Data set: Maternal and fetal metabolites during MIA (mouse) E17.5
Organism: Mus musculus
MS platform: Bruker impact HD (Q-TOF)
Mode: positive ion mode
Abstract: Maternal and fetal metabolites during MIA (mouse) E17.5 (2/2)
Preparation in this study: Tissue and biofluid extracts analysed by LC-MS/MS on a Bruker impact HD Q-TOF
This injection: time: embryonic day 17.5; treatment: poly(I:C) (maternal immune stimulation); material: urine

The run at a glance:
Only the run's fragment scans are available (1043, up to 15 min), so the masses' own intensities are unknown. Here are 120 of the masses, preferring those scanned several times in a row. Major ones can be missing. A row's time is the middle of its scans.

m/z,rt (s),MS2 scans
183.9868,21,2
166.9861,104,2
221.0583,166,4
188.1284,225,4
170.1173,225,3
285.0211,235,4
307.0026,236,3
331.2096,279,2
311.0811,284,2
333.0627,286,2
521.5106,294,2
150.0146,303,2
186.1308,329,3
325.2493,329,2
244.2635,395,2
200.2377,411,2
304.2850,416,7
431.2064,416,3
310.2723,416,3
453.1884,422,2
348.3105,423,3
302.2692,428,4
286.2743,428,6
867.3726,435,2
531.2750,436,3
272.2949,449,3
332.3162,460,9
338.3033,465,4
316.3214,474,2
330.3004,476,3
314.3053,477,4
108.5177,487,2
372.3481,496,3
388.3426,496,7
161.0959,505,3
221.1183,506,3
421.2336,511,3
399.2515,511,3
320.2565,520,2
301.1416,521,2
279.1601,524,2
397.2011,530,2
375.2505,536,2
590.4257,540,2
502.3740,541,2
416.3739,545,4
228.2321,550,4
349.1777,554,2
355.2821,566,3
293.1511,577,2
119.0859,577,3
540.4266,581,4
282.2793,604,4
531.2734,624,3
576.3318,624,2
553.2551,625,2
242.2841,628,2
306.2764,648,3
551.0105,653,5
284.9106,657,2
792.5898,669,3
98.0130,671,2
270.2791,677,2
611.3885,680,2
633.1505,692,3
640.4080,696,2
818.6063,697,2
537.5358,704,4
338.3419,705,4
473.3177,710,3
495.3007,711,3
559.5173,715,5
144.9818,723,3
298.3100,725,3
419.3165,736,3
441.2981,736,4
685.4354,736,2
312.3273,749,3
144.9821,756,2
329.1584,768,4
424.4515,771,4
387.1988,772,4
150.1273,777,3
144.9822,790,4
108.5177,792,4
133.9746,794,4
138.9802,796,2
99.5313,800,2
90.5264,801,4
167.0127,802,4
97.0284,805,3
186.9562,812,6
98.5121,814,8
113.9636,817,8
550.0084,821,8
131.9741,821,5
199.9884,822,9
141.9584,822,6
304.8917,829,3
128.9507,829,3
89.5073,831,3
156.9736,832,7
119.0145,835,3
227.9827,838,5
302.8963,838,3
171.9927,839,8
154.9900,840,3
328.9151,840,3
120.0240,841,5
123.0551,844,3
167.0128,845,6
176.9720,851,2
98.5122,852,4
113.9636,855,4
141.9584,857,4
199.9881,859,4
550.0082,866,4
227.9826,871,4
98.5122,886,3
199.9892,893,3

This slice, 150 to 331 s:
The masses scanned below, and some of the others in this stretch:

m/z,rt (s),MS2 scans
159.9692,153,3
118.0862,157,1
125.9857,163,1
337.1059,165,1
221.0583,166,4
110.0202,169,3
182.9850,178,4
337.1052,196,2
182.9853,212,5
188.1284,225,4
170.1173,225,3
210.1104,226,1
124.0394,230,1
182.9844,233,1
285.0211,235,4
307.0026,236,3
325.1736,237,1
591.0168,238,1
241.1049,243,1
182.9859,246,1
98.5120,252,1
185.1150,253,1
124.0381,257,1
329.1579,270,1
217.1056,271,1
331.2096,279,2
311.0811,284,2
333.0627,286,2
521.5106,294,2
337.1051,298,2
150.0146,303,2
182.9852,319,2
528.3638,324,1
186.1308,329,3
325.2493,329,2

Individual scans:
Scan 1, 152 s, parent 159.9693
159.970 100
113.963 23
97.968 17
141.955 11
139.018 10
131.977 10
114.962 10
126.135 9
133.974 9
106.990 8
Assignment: Precursor loses CH2O2 to 113.963.

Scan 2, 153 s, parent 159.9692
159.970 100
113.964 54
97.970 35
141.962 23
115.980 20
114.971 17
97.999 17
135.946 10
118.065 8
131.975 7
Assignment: Reads as inorganic or metal-containing ion.

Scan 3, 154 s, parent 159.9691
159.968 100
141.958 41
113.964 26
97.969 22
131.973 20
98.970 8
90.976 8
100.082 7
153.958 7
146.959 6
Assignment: Reads as inorganic or metal-containing ion.

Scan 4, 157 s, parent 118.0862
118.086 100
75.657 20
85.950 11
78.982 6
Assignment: Best ion formula, uncertain: C5H12NO2+. A better scan would help confirm this.

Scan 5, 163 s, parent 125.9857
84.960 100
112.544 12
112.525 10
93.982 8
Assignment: Reads as inorganic or metal-containing ion.

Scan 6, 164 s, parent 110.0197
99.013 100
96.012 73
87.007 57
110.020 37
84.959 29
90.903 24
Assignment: Reads as inorganic or metal-containing ion. A better scan would help confirm this.

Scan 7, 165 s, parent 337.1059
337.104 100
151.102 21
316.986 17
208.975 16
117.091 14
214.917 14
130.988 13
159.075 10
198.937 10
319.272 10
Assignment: The ion is C18H18NaO5+. Another ion of the same compound would help confirm this.

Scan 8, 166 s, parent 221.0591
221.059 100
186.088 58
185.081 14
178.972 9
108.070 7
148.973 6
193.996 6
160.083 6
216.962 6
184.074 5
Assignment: Best ion formula, uncertain: C10H10ClN4+. The call may need more than this one scan.
Chance of each structure for C10H9ClN4 [M+H]+: 4-N-(5-chloropyrimidin-2-yl)benzene-1,4-diamine, Nc1ccc(Nc2ncc(Cl)cn2)cc1, p=11%; Nc1ccc(Nc2nccc(Cl)n2)cc1 (in silico), p=5%; not listed, p=84%
Peak formulas, by exact mass: 185.081 C10H9N4+ (HCl lost); 221.059 C10H10ClN4+ (precursor)

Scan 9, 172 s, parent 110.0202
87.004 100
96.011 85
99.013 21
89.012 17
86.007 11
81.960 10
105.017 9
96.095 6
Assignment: Reads as inorganic or metal-containing ion. A better scan would help confirm this.

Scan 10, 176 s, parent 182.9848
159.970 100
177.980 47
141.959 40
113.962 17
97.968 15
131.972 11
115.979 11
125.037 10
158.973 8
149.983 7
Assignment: Reads as inorganic or metal-containing ion.

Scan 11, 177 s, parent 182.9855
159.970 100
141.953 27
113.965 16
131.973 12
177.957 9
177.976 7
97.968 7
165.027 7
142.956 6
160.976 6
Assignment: Reads as inorganic or metal-containing ion.

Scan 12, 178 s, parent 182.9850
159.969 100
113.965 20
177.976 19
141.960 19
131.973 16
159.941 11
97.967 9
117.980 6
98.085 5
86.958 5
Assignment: Reads as inorganic or metal-containing ion.

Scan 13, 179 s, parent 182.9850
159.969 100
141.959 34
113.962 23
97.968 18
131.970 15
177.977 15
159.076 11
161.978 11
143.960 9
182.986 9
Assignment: Reads as inorganic or metal-containing ion.

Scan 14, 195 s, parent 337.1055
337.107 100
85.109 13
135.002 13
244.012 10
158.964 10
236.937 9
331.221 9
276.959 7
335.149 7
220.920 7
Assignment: The ion is C18H18NaO5+. Another ion of the same compound would help confirm this.

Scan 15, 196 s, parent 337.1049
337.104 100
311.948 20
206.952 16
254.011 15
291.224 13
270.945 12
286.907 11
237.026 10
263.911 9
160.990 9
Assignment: Best ion formula, uncertain: C15H18N3O4S+. The selected precursor is its M+1 isotope peak.

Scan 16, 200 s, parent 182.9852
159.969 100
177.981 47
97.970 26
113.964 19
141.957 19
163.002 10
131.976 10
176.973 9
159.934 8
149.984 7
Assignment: Reads as inorganic or metal-containing ion.

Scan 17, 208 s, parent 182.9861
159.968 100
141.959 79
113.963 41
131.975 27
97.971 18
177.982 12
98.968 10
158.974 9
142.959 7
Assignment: Reads as inorganic or metal-containing ion.

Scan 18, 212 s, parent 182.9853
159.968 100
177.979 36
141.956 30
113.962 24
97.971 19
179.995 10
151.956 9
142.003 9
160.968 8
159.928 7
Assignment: Reads as inorganic or metal-containing ion.

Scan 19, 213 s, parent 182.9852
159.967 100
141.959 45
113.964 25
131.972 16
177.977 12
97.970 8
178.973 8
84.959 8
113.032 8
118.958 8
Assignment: Reads as inorganic or metal-containing ion.

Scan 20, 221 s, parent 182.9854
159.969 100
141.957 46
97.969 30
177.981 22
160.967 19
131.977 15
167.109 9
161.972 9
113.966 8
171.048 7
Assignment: Reads as inorganic or metal-containing ion.

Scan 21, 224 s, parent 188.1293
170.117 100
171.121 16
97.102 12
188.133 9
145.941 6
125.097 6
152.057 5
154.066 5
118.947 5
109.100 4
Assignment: C9H18NO3+; most likely C9H17NO3 as [M+H]+. No structure assigned. A better scan would help confirm this.
Peak formulas, by exact mass: 97.102 C7H13+ (C2H5NO3 lost); 109.100 C8H13+ (CH5NO3 lost); 125.097 C8H13O+ (CH5NO2 lost); 170.117 C9H16NO2+ (H2O lost)

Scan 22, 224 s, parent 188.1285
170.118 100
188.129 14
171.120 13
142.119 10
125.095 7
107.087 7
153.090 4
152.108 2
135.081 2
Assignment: C9H18NO3+; most likely C9H17NO3 as [M+H]+. No structure assigned. Class: Fatty Acyls.
Chance of each structure for C9H17NO3 [M+H]+: 9-amino-9-oxononanoic acid, NC(=O)CCCCCCCC(=O)O, p=21%; 3-(2-amino-2-oxoethyl)-5-methylhexanoic acid, CC(C)CC(CC(N)=O)CC(=O)O, p=5%; not listed, p=74%
Peak formulas, by exact mass: 107.087 C8H11+; 125.095 C8H13O+ (CH5NO2 lost); 153.090 C9H13O2+ (H2O + NH3 lost); 170.118 C9H16NO2+ (H2O lost); 188.129 C9H18NO3+ (precursor)

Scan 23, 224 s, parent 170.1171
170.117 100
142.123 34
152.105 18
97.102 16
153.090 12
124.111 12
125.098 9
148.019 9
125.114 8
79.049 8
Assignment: The ion is C9H16NO2+. A better scan would help confirm this.
Chance of each structure: 8-amino-7-oxononanoic acid, CC(N)C(=O)CCCCCC(=O)O as [M+H-H2O]+, p=10%; Piperidione, CCC1(CC)C(=O)CCNC1=O as [M+H]+, p=5%; not listed, p=85%
Peak formulas, by exact mass: 97.102 C7H13+ (C2H3NO2 lost); 124.111 C8H14N+ (CH2O2 lost); 142.123 C8H16NO+ (CO lost); 153.090 C9H13O2+ (NH3 lost); 170.117 C9H16NO2+ (precursor)

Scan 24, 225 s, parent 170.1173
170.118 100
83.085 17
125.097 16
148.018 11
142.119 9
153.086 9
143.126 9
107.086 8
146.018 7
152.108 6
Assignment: C9H16NO2+; most likely C9H15NO2 as [M+H]+. No structure assigned.

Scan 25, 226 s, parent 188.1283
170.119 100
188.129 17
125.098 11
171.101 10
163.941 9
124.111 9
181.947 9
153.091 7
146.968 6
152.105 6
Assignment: C9H18NO3+; most likely C9H17NO3 as [M+H]+. No structure assigned. Class: Fatty Acyls. A better scan would help confirm this.
Chance of each structure for C9H17NO3 [M+H]+: 9-amino-9-oxononanoic acid, NC(=O)CCCCCCCC(=O)O, p=28%; 3-(2-amino-2-oxoethyl)-5-methylhexanoic acid, CC(C)CC(CC(N)=O)CC(=O)O, p=5%; not listed, p=67%
Peak formulas, by exact mass: 124.111 C8H14N+ (CH2O2 + H2O lost); 153.091 C9H13O2+ (H2O + NH3 lost); 170.119 C9H16NO2+ (H2O lost); 171.101 C9H15O3+ (NH3 lost); 188.129 C9H18NO3+ (precursor)

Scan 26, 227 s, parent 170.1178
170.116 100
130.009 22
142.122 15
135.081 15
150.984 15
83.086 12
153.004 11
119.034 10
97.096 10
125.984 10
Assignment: C9H16NO2+; most likely C9H15NO2 as [M+H]+. No structure assigned.

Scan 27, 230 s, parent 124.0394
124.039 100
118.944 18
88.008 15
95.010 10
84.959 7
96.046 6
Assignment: Best ion formula, uncertain: C6H6NO2+.

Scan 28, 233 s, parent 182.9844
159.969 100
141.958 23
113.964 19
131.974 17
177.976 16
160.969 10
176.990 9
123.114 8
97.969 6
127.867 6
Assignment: Reads as inorganic or metal-containing ion.

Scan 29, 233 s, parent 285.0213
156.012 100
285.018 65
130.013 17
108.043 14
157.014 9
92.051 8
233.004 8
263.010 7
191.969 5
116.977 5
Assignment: Tentatively Sulfachloropyridazine, Nc1ccc(S(=O)(=O)Nc2ccc(Cl)nn2)cc1 (C10H9ClN4O2S, [M+H]+). Class: Benzene and substituted derivatives. A better scan would help confirm this.
Chance of each structure for C10H9ClN4O2S [M+H]+: Sulfachloropyridazine, Nc1ccc(S(=O)(=O)Nc2ccc(Cl)nn2)cc1, p=54%; Sulfaclozine, Nc1ccc(S(=O)(=O)Nc2cncc(Cl)n2)cc1, p=33%; not listed, p=13%
Peak formulas, by exact mass: 116.977 C2HN2O2S+ (C8H9ClN2 lost); 156.012 C6H6NO2S+ (C4H4ClN3 lost); 285.018 C10H10ClN4O2S+ (precursor)

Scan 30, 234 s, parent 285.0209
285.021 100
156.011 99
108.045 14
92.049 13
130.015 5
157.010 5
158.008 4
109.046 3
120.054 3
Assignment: [M+H]+ of C10H9ClN4O2S: Sulfachloropyridazine, Nc1ccc(S(=O)(=O)Nc2ccc(Cl)nn2)cc1, or an isomer much like it. Class: Benzene and substituted derivatives.
Chance of each structure for C10H9ClN4O2S [M+H]+: Sulfachloropyridazine, Nc1ccc(S(=O)(=O)Nc2ccc(Cl)nn2)cc1, p=46%; Sulfaclozine, Nc1ccc(S(=O)(=O)Nc2cncc(Cl)n2)cc1, p=4%; not listed, p=50%
Peak formulas, by exact mass: 92.049 C6H6N+ (C4H4ClN3O2S lost); 108.045 C6H6NO+ (C4H4ClN3OS lost); 130.015 C4H5ClN3+ (C6H5NO2S lost); 156.011 C6H6NO2S+ (C4H4ClN3 lost); 285.021 C10H10ClN4O2S+ (precursor)

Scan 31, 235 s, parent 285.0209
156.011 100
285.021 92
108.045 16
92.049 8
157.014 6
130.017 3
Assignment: [M+H]+ of C10H9ClN4O2S: Sulfachloropyridazine, Nc1ccc(S(=O)(=O)Nc2ccc(Cl)nn2)cc1, or an isomer much like it. Class: Benzene and substituted derivatives.
Chance of each structure for C10H9ClN4O2S [M+H]+: Sulfachloropyridazine, Nc1ccc(S(=O)(=O)Nc2ccc(Cl)nn2)cc1, p=46%; Sulfaclozine, Nc1ccc(S(=O)(=O)Nc2cncc(Cl)n2)cc1, p=4%; not listed, p=50%
Peak formulas, by exact mass: 92.049 C6H6N+ (C4H4ClN3O2S lost); 108.045 C6H6NO+ (C4H4ClN3OS lost); 156.011 C6H6NO2S+ (C4H4ClN3 lost); 285.021 C10H10ClN4O2S+ (precursor)

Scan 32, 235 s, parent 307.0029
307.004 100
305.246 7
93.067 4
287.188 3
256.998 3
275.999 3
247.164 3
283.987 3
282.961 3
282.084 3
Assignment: Appears at about the same time as scan 30, and the two masses fit one molecule, C10H9ClN4O2S, as [M+H]+ there and [M+Na]+ here. The ion is then C10H9ClN4NaO2S+.

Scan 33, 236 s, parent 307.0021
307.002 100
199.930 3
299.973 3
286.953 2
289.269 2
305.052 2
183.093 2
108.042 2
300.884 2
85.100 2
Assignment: Appears at about the same time as scan 30, and the two masses fit one molecule, C10H9ClN4O2S, as [M+H]+ there and [M+Na]+ here. The ion is then C10H9ClN4NaO2S+.

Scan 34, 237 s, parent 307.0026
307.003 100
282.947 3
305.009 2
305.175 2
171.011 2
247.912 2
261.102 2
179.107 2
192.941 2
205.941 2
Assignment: Comes out with scan 30, and together they fit one molecule, C10H9ClN4O2S, as [M+H]+ there and [M+Na]+ here. That would make the ion C10H9ClN4NaO2S+.

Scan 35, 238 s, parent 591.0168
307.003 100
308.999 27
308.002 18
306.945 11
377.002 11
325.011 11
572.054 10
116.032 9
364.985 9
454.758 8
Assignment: Comes out with scan 30, and the two masses fit one molecule, C10H9ClN4O2S, as [M+H]+ there and [2M+Na]+ here. [2M+Na]+ of C10H9ClN4O2S, probably Sulfachloropyridazine, Nc1ccc(S(=O)(=O)Nc2ccc(Cl)nn2)cc1. Class: Benzene and substituted derivatives. Another ion of the same compound would help confirm this.
Peak formulas, by exact mass: 116.032 C2H7NNaO3+

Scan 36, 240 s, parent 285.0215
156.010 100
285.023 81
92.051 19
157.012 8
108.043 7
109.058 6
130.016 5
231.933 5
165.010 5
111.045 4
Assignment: [M+H]+ of C10H9ClN4O2S: Sulfachloropyridazine, Nc1ccc(S(=O)(=O)Nc2ccc(Cl)nn2)cc1, or an isomer much like it. Class: Benzene and substituted derivatives.
Chance of each structure for C10H9ClN4O2S [M+H]+: Sulfachloropyridazine, Nc1ccc(S(=O)(=O)Nc2ccc(Cl)nn2)cc1, p=43%; Sulfaclozine, Nc1ccc(S(=O)(=O)Nc2cncc(Cl)n2)cc1, p=4%; not listed, p=53%
Peak formulas, by exact mass: 108.043 C6H6NO+ (C4H4ClN3OS lost); 111.045 C6H7O2+ (C4H3ClN4S lost); 130.016 C4H5ClN3+ (C6H5NO2S lost); 285.023 C10H10ClN4O2S+ (precursor)

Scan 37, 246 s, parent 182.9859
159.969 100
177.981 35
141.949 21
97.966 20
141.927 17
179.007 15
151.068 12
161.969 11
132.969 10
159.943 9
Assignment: Reads as inorganic or metal-containing ion. A better scan would help confirm this.

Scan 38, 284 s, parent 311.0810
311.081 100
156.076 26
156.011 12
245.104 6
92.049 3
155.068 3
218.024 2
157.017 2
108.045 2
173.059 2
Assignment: Sulfadimethoxine, C12H14N4O4S, [M+H]+, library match (level 2). SMILES COc1cc(NS(=O)(=O)c2ccc(N)cc2)nc(OC)n1 The spectrum does not separate it from Sulfadoxine (COc1ncnc(NS(=O)(=O)c2ccc(N)cc2)c1OC). Compound class: Benzenoids > Benzene and substituted derivatives.
Peak formulas, by exact mass: 92.049 C6H6N+; 108.045 C6H6NO+; 156.011 C6H6NO2S+ (C6H9N3O2 lost); 156.076 C6H10N3O2+ (C6H5NO2S lost); 218.024 C6H8N3O4S+ (C6H7N lost); 245.104 C12H13N4O2+ (H2O2S lost); 311.081 C12H15N4O4S+ (precursor)

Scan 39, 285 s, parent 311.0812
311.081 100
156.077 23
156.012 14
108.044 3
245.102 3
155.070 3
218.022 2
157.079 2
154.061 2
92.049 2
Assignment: [M+H]+ of C12H14N4O4S: Sulfadimethoxine, COc1cc(NS(=O)(=O)c2ccc(N)cc2)nc(OC)n1, or an isomer much like it.
Chance of each structure for C12H14N4O4S [M+H]+: Sulfadimethoxine, COc1cc(NS(=O)(=O)c2ccc(N)cc2)nc(OC)n1, p=39%; sulphamoprine, COc1cc(OC)nc(NS(=O)(=O)c2ccc(N)cc2)n1, p=9%; Sulfadoxine, COc1ncnc(NS(=O)(=O)c2ccc(N)cc2)c1OC, p=5%; not listed, p=47%
Peak formulas, by exact mass: 92.049 C6H6N+; 108.044 C6H6NO+; 154.061 C6H8N3O2+ (C6H7NO2S lost); 155.070 C8H11O3+ (C4H4N4OS lost); 156.012 C6H6NO2S+ (C6H9N3O2 lost); 156.077 C6H10N3O2+ (C6H5NO2S lost); 218.022 C6H8N3O4S+ (C6H7N lost); 245.102 C12H13N4O2+ (H2O2S lost); 311.081 C12H15N4O4S+ (precursor)

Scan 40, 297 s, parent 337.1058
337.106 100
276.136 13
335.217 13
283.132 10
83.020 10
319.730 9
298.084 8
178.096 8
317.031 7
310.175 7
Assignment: Best ion formula, uncertain: C18H18NaO5+. A better scan would help confirm this.

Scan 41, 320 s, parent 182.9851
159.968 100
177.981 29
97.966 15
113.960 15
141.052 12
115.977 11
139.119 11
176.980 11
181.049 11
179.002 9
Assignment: Reads as inorganic or metal-containing ion.

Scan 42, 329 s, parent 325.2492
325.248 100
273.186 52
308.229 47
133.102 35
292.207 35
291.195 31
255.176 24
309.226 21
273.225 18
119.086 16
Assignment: Unassigned.

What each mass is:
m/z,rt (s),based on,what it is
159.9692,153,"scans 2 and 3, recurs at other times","probably an inorganic or metal-containing ion (perhaps background, or a peak's tail)"
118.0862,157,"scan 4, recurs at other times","tentatively C5H12NO2+ (perhaps background, or a peak's tail)"
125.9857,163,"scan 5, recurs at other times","probably an inorganic or metal-containing ion (perhaps background, or a peak's tail)"
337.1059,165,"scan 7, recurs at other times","probably C18H18NaO5+ (perhaps background, or a peak's tail)"
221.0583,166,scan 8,tentatively C10H10ClN4+
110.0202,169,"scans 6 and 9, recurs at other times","probably an inorganic or metal-containing ion (perhaps background, or a peak's tail)"
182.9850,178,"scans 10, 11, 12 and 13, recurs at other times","probably an inorganic or metal-containing ion (perhaps background, or a peak's tail)"
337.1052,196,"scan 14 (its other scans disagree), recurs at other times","probably C18H18NaO5+ (perhaps background, or a peak's tail)"
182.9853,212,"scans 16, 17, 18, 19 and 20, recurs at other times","probably an inorganic or metal-containing ion (perhaps background, or a peak's tail)"
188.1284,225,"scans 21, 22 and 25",probably C9H17NO3 [M+H]+
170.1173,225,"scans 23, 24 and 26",probably C9H15NO2 [M+H]+
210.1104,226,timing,probably [M+Na]+ of the molecule that gives 188.1284 (C9H17NO3)
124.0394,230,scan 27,tentatively C6H6NO2+
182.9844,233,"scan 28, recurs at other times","probably an inorganic or metal-containing ion (perhaps background, or a peak's tail)"
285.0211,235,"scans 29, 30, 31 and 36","Sulfachloropyridazine or an isomer, C10H9ClN4O2S [M+H]+, often an added standard"
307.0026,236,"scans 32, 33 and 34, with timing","probably [M+Na]+ of the molecule that gives 285.0211 (Sulfachloropyridazine or an isomer), often an added standard"
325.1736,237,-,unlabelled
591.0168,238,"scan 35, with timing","probably [2M+Na]+ of the molecule that gives 285.0211 (Sulfachloropyridazine or an isomer), often an added standard"
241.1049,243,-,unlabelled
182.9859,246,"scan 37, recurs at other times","probably an inorganic or metal-containing ion (perhaps background, or a peak's tail)"
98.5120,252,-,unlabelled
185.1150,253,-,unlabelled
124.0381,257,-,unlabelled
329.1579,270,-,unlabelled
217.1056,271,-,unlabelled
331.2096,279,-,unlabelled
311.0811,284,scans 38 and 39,"putatively Sulfadimethoxine or an isomer, C12H14N4O4S [M+H]+, often an added standard"
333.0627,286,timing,"probably [M+Na]+ of the molecule that gives 311.0811 (putatively Sulfadimethoxine or an isomer), often an added standard"
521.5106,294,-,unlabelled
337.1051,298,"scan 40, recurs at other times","tentatively C18H18NaO5+ (perhaps background, or a peak's tail)"
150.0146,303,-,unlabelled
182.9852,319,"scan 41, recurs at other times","probably an inorganic or metal-containing ion (perhaps background, or a peak's tail)"
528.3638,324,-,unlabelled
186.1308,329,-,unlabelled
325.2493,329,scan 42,unlabelled

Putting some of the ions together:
- At 225 s, 2 masses probably come from one molecule, C9H17NO3: 188.1284 [M+H]+ and 210.1104 [M+Na]+.
- At 235 s, 3 masses probably come from one molecule, Sulfachloropyridazine or an isomer (C10H9ClN4O2S), often an added standard: 285.0211 [M+H]+, 307.0026 [M+Na]+ and 591.0168 [2M+Na]+.
- At 284 s, 2 masses probably come from one molecule, putatively Sulfadimethoxine or an isomer (C12H14N4O4S), often an added standard: 311.0811 [M+H]+ and 333.0627 [M+Na]+.